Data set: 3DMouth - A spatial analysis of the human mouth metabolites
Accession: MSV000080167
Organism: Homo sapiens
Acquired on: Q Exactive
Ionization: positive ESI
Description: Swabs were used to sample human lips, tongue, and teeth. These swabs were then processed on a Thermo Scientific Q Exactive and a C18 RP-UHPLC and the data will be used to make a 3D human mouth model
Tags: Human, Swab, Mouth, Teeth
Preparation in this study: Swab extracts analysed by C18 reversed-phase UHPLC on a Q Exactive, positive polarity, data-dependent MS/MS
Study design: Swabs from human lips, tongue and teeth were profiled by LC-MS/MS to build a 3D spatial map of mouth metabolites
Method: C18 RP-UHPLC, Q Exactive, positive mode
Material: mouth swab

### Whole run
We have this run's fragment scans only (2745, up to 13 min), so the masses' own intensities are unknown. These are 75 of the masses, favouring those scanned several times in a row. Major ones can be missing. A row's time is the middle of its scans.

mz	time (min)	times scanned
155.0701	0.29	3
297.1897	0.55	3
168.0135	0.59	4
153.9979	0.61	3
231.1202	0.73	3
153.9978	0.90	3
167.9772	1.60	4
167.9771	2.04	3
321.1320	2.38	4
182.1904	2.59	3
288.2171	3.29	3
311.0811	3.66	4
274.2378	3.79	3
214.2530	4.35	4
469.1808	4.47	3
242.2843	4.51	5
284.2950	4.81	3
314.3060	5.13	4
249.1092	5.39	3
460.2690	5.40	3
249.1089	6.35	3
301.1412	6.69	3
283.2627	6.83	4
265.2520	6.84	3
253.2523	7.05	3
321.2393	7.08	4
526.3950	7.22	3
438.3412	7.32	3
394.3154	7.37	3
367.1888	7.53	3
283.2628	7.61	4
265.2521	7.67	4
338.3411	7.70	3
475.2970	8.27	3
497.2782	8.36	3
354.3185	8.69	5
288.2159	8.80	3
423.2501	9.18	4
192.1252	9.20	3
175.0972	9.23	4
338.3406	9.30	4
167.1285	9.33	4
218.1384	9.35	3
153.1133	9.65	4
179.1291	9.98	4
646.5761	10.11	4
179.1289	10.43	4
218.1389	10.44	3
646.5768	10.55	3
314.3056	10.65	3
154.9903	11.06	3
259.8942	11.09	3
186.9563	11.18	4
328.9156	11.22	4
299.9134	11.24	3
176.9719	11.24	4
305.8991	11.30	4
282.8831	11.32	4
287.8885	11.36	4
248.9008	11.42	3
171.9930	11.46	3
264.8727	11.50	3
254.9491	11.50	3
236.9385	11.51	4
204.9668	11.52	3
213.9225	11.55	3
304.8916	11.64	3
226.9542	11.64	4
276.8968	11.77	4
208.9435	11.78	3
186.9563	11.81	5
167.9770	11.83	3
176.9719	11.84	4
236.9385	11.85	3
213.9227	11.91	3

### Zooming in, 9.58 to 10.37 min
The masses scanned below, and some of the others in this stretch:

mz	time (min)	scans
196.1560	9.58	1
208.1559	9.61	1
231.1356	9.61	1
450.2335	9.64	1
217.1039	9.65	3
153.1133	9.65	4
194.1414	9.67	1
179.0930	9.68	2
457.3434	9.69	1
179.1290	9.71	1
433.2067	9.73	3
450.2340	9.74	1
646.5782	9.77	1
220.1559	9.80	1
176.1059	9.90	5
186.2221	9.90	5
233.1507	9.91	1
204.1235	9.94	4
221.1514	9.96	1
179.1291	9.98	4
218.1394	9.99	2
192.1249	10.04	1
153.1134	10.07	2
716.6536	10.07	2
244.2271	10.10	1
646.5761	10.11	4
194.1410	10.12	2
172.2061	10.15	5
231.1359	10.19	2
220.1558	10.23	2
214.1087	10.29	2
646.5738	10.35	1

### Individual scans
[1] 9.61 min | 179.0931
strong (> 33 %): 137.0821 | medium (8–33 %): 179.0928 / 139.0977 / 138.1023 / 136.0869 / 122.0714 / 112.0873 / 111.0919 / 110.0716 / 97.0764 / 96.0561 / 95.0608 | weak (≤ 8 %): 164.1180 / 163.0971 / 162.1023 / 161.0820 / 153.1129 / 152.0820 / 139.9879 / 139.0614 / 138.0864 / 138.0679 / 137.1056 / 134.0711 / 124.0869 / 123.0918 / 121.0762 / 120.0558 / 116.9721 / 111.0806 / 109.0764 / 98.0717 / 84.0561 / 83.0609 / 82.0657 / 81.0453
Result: Likely formula C8H10N4O ([M+H]+, ion C8H11N4O+).
Fragment ions:
  m/z 179.0928 precursor
  m/z 161.0820 C8H9N4+ (H2O lost)
  m/z 138.0679 C6H8N3O+ (C2H3N lost)
  m/z 137.0821 C6H9N4+ (C2H2O lost)
  m/z 136.0869 C7H10N3+ (HNCO lost)
  m/z 134.0711 C7H8N3+ (CH3NO lost)
  m/z 124.0869 C6H10N3+ (C2HNO lost)
  m/z 123.0918 C7H11N2+ (CN2O lost)
  m/z 122.0714 C6H8N3+ (C2H3NO lost)
  m/z 121.0762 C7H9N2+ (CH2N2O lost)
  m/z 120.0558 C6H6N3+ (C2H5NO lost)
  m/z 112.0873 C5H10N3+ (C3HNO lost)
  m/z 111.0919 C6H11N2+ (C2N2O lost)
  m/z 110.0716 C5H8N3+ (C3H3NO lost)
  m/z 109.0764 C6H9N2+ (C2H2N2O lost)
  m/z 98.0717 C4H8N3+ (C4H3NO lost)
  m/z 97.0764 C5H9N2+ (C3H2N2O lost)
  m/z 96.0561 C4H6N3+ (C4H5NO lost)
  m/z 95.0608 C5H7N2+ (C3H4N2O lost)
  m/z 83.0609 C4H7N2+ (C4H4N2O lost)
  m/z 81.0453 C4H5N2+ (C4H6N2O lost)

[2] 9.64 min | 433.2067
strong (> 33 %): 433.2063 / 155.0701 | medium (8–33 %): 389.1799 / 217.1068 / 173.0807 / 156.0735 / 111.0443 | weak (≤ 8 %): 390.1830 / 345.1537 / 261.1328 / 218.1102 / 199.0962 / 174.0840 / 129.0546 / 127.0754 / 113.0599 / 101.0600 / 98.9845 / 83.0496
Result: [M+H]+ of C20H32O10; best candidate, uncertain: 1,4,7,14,17,20-hexaoxacyclohexacosane-8,13,21,26-tetrone, O=C1CCCCC(=O)OCCOCCOC(=O)CCCCC(=O)OCCOCCO1. Likely class: Carboxylic acids and derivatives.
Ranked candidates for C20H32O10 [M+H]+:
  0.67 1,4,7,14,17,20-hexaoxacyclohexacosane-8,13,21,26-tetrone, O=C1CCCCC(=O)OCCOCCOC(=O)CCCCC(=O)OCCOCCO1
  0.33 other
Fragment ions:
  m/z 433.2063 precursor
  m/z 173.0807 C8H13O4+
  m/z 155.0701 C8H11O3+
  m/z 129.0546 C6H9O3+
  m/z 127.0754 C7H11O2+
  m/z 111.0443 C6H7O2+
  m/z 83.0496 C5H7O+

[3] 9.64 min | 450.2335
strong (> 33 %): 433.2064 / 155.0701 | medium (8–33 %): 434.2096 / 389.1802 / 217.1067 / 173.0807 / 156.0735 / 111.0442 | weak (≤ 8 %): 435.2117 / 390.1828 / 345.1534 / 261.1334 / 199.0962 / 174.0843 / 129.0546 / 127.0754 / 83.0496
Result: Likely 1,4,7,14,17,20-hexaoxacyclohexacosane-8,13,21,26-tetrone, O=C1CCCCC(=O)OCCOCCOC(=O)CCCCC(=O)OCCOCCO1 (C20H32O10, [M+NH4]+). Likely class: Carboxylic acids and derivatives.
Ranked candidates for C20H32O10 [M+NH4]+:
  0.74 1,4,7,14,17,20-hexaoxacyclohexacosane-8,13,21,26-tetrone, O=C1CCCCC(=O)OCCOCCOC(=O)CCCCC(=O)OCCOCCO1
  0.26 other
Fragment ions:
  m/z 433.2064 C20H33O10+ (NH3 lost)
  m/z 389.1802 C18H29O9+ (C2H7NO lost)
  m/z 173.0807 C8H13O4+
  m/z 155.0701 C8H11O3+
  m/z 129.0546 C6H9O3+
  m/z 111.0442 C6H7O2+
  m/z 83.0496 C5H7O+

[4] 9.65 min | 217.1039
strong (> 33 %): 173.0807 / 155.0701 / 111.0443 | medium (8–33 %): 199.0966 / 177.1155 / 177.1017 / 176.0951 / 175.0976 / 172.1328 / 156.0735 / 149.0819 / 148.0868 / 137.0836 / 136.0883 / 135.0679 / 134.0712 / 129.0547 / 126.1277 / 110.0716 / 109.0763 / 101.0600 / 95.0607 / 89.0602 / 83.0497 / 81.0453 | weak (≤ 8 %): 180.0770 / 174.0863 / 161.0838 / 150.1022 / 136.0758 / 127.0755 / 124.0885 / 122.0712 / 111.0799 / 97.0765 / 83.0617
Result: Low-mass fragments fit 148.0868 C8H10N3+, 122.0712 C6H8N3+, 89.0602 C4H9O2+.

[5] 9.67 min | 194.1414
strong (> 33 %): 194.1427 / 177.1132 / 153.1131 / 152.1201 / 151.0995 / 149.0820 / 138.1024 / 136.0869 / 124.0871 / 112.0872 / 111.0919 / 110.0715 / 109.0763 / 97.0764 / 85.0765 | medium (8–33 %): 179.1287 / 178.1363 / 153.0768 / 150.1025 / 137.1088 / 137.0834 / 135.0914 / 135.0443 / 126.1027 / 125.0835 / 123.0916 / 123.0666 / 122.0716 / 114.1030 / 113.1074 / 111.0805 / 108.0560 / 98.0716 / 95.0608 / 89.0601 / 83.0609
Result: Ranked ion formulas (unconfirmed): C9H16N5+ 0.84. If right, neutral C9H15N5, [M+H]+. Assuming C9H16N5+: peaks explained: 151.0995 C7H11N4+, 150.1025 C8H12N3+, 149.0820 C7H9N4+, 138.1024 C7H12N3+, 137.1088 C8H13N2+, 137.0834 C6H9N4+, 136.0869 C7H10N3+, 135.0914 C8H11N2+, 126.1027 C6H12N3+, 125.0835 C5H9N4+, 124.0871 C6H10N3+, 123.0916 C7H11N2+, 123.0666 C5H7N4+, 122.0716 C6H8N3+, 114.1030 C5H12N3+, 113.1074 C6H13N2+, 112.0872 C5H10N3+, 111.0919 C6H11N2+, 110.0715 C5H8N3+, 109.0763 C6H9N2+, 108.0560 C5H6N3+, 98.0716 C4H8N3+, 97.0764 C5H9N2+, 95.0608 C5H7N2+, 85.0765 C4H9N2+, 83.0609 C4H7N2+.

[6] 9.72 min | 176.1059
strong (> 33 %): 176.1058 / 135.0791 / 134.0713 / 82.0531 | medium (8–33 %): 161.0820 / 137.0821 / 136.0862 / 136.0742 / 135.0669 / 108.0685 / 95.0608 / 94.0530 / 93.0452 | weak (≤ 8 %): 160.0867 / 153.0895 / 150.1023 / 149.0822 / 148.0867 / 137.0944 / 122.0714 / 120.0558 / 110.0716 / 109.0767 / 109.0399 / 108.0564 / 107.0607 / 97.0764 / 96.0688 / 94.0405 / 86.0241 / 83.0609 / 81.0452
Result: Low-mass fragments fit 134.0713 C7H8N3+, 122.0714 C6H8N3+, 120.0558 C6H6N3+, 110.0716 C5H8N3+.

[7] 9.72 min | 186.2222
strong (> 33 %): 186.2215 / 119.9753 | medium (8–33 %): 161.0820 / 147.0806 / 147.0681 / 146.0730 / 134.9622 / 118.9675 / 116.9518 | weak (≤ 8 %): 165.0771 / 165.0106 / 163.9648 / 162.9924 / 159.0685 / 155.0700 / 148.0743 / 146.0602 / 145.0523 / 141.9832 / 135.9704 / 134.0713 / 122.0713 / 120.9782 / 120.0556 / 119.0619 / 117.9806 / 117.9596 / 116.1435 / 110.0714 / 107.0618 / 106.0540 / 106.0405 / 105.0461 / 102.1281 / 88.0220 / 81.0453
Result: Best ion formula, uncertain: C12H28N+. Possibly formed in the source. Some main peaks are unassigned, so the spectrum may be mixed.

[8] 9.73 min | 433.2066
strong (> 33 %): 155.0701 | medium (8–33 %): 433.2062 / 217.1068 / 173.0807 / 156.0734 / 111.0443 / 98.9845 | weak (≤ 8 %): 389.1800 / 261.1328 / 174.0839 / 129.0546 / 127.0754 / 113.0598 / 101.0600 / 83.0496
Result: [2M+H]+ of C10H16O5; best candidate, uncertain: Lactone G (AA-DEG), O=C1CCCCC(=O)OCCOCCO1. Another ion of the same compound would help confirm this.
Fragment ions:
  m/z 433.2062 precursor
  m/z 173.0807 C8H13O4+
  m/z 155.0701 C8H11O3+
  m/z 129.0546 C6H9O3+
  m/z 127.0754 C7H11O2+
  m/z 111.0443 C6H7O2+
  m/z 83.0496 C5H7O+

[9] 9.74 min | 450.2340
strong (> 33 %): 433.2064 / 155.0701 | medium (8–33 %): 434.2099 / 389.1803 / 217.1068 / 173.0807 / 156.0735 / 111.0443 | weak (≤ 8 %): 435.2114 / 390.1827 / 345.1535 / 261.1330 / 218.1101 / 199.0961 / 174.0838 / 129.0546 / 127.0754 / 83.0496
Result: Likely 1,4,7,14,17,20-hexaoxacyclohexacosane-8,13,21,26-tetrone, O=C1CCCCC(=O)OCCOCCOC(=O)CCCCC(=O)OCCOCCO1 (C20H32O10, [M+NH4]+). Likely class: Carboxylic acids and derivatives.
Ranked candidates for C20H32O10 [M+NH4]+:
  0.74 1,4,7,14,17,20-hexaoxacyclohexacosane-8,13,21,26-tetrone, O=C1CCCCC(=O)OCCOCCOC(=O)CCCCC(=O)OCCOCCO1
  0.26 other
Fragment ions:
  m/z 433.2064 C20H33O10+ (NH3 lost)
  m/z 389.1803 C18H29O9+ (C2H7NO lost)
  m/z 217.1068 C10H17O5+
  m/z 173.0807 C8H13O4+
  m/z 155.0701 C8H11O3+
  m/z 111.0443 C6H7O2+
  m/z 83.0496 C5H7O+

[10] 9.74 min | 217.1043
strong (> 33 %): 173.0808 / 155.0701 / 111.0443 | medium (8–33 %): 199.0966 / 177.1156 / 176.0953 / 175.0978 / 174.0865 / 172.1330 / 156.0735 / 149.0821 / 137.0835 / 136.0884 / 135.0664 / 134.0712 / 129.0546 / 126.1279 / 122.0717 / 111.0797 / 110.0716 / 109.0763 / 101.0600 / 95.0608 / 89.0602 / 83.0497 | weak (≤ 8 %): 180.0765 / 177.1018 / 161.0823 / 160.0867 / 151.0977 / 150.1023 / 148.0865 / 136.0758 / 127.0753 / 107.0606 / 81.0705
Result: Low-mass fragments fit 134.0712 C7H8N3+, 109.0763 C6H9N2+, 107.0606 C6H7N2+, 89.0602 C4H9O2+, 81.0705 C6H9+.

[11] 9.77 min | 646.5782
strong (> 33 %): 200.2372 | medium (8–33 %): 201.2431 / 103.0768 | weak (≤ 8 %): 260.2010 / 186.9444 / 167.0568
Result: Ranked ion formulas (unconfirmed): C41H76NO4+ 0.67. Assuming C41H76NO4+: assigned product ions: 260.2010 C17H26NO+, 200.2372 C13H30N+, 103.0768 C5H11O2+.

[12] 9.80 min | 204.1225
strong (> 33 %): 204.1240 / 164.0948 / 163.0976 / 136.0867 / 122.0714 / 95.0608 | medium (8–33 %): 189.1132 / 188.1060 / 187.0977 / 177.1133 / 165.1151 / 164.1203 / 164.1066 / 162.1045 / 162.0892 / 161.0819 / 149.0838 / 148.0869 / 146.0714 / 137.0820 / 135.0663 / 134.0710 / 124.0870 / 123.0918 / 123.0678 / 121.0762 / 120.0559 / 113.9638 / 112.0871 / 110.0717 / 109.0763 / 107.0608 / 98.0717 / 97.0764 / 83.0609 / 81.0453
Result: Best ion formula, uncertain: C9H18NO4+. This spectrum alone may not be enough to confirm it.

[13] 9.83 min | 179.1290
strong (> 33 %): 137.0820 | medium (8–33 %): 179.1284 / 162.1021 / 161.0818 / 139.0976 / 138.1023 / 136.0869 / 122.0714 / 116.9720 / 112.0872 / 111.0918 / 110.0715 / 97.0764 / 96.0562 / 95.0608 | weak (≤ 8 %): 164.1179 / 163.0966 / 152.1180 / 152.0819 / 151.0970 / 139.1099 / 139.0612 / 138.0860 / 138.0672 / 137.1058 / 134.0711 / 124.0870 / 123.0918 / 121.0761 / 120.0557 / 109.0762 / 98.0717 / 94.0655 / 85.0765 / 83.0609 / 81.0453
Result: Composition C9H15N4+; not identified further. This scan alone may not settle the call.
Fragment ions:
  m/z 179.1284 precursor
  m/z 139.0976 C6H11N4+ (C3H4 lost)
  m/z 138.1023 C7H12N3+ (C2H3N lost)
  m/z 137.0820 C6H9N4+ (C3H6 lost)
  m/z 136.0869 C7H10N3+ (C2H5N lost)
  m/z 134.0711 C7H8N3+ (C2H7N lost)
  m/z 124.0870 C6H10N3+ (C3H5N lost)
  m/z 123.0918 C7H11N2+ (C2H4N2 lost)
  m/z 122.0714 C6H8N3+ (C3H7N lost)
  m/z 121.0761 C7H9N2+ (C2H6N2 lost)
  m/z 120.0557 C6H6N3+ (C3H9N lost)
  m/z 112.0872 C5H10N3+ (C4H5N lost)
  m/z 111.0918 C6H11N2+ (C3H4N2 lost)
  m/z 110.0715 C5H8N3+ (C4H7N lost)
  m/z 109.0762 C6H9N2+ (C3H6N2 lost)
  m/z 98.0717 C4H8N3+ (C5H7N lost)
  m/z 97.0764 C5H9N2+ (C4H6N2 lost)
  m/z 96.0562 C4H6N3+ (C5H9N lost)
  m/z 95.0608 C5H7N2+ (C4H8N2 lost)
  m/z 83.0609 C4H7N2+ (C5H8N2 lost)
  m/z 81.0453 C4H5N2+ (C5H10N2 lost)

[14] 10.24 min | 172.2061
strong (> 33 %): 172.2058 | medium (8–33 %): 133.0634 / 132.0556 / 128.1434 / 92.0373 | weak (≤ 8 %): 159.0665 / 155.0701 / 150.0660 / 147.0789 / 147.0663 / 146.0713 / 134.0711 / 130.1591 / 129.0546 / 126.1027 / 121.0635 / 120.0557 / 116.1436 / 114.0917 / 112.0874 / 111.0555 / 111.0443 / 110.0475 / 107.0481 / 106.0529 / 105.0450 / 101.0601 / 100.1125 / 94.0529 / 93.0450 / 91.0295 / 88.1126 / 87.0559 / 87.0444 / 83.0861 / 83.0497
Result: Best ion formula, uncertain: C11H26N+. This spectrum alone may not be enough to confirm it.

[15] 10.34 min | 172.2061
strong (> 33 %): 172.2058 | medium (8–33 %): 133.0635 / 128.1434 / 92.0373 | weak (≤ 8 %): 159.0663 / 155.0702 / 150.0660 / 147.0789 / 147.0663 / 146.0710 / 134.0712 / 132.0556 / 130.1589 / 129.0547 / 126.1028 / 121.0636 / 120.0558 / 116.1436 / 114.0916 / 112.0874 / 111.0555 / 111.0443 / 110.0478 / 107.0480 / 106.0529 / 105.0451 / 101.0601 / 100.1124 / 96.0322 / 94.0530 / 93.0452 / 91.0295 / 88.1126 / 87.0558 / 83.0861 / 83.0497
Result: Best ion formula, uncertain: C11H26N+. This spectrum alone may not be enough to confirm it.

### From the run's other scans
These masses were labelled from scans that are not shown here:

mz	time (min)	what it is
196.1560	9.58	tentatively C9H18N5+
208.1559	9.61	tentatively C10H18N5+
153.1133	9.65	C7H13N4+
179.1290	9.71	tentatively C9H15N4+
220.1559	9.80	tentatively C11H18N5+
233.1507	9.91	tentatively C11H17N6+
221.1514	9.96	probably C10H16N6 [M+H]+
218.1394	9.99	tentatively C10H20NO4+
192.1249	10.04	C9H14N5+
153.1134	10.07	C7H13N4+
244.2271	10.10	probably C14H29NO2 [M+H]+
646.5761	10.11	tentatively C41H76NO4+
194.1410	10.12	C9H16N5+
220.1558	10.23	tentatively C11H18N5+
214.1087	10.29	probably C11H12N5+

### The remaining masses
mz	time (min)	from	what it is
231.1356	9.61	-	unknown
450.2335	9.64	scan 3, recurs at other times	likely 1,4,7,14,17,20-hexaoxacyclohexacosane-8,13,21,26-tetrone, C20H32O10 [M+NH4]+, usually a lab contaminant (perhaps background, or a peak's tail)
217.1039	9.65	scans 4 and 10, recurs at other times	unknown (perhaps background, or a peak's tail)
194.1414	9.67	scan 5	unknown
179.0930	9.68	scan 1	probably C8H10N4O [M+H]+
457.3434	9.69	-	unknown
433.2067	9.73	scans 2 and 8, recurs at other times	tentatively 1,4,7,14,17,20-hexaoxacyclohexacosane-8,13,21,26-tetrone, C20H32O10 [M+H]+, usually a lab contaminant (perhaps background, or a peak's tail)
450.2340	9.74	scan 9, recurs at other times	likely 1,4,7,14,17,20-hexaoxacyclohexacosane-8,13,21,26-tetrone, C20H32O10 [M+NH4]+, usually a lab contaminant (perhaps background, or a peak's tail)
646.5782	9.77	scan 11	unknown
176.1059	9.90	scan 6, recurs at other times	unknown (perhaps background, or a peak's tail)
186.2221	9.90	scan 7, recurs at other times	tentatively C12H28N+ (the spectrum may be mixed) (perhaps background, or a peak's tail)
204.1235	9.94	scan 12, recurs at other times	tentatively C9H18NO4+ (perhaps background, or a peak's tail)
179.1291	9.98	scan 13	probably C9H15N4+
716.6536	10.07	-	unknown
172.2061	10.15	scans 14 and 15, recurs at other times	tentatively C11H26N+ (perhaps background, or a peak's tail)
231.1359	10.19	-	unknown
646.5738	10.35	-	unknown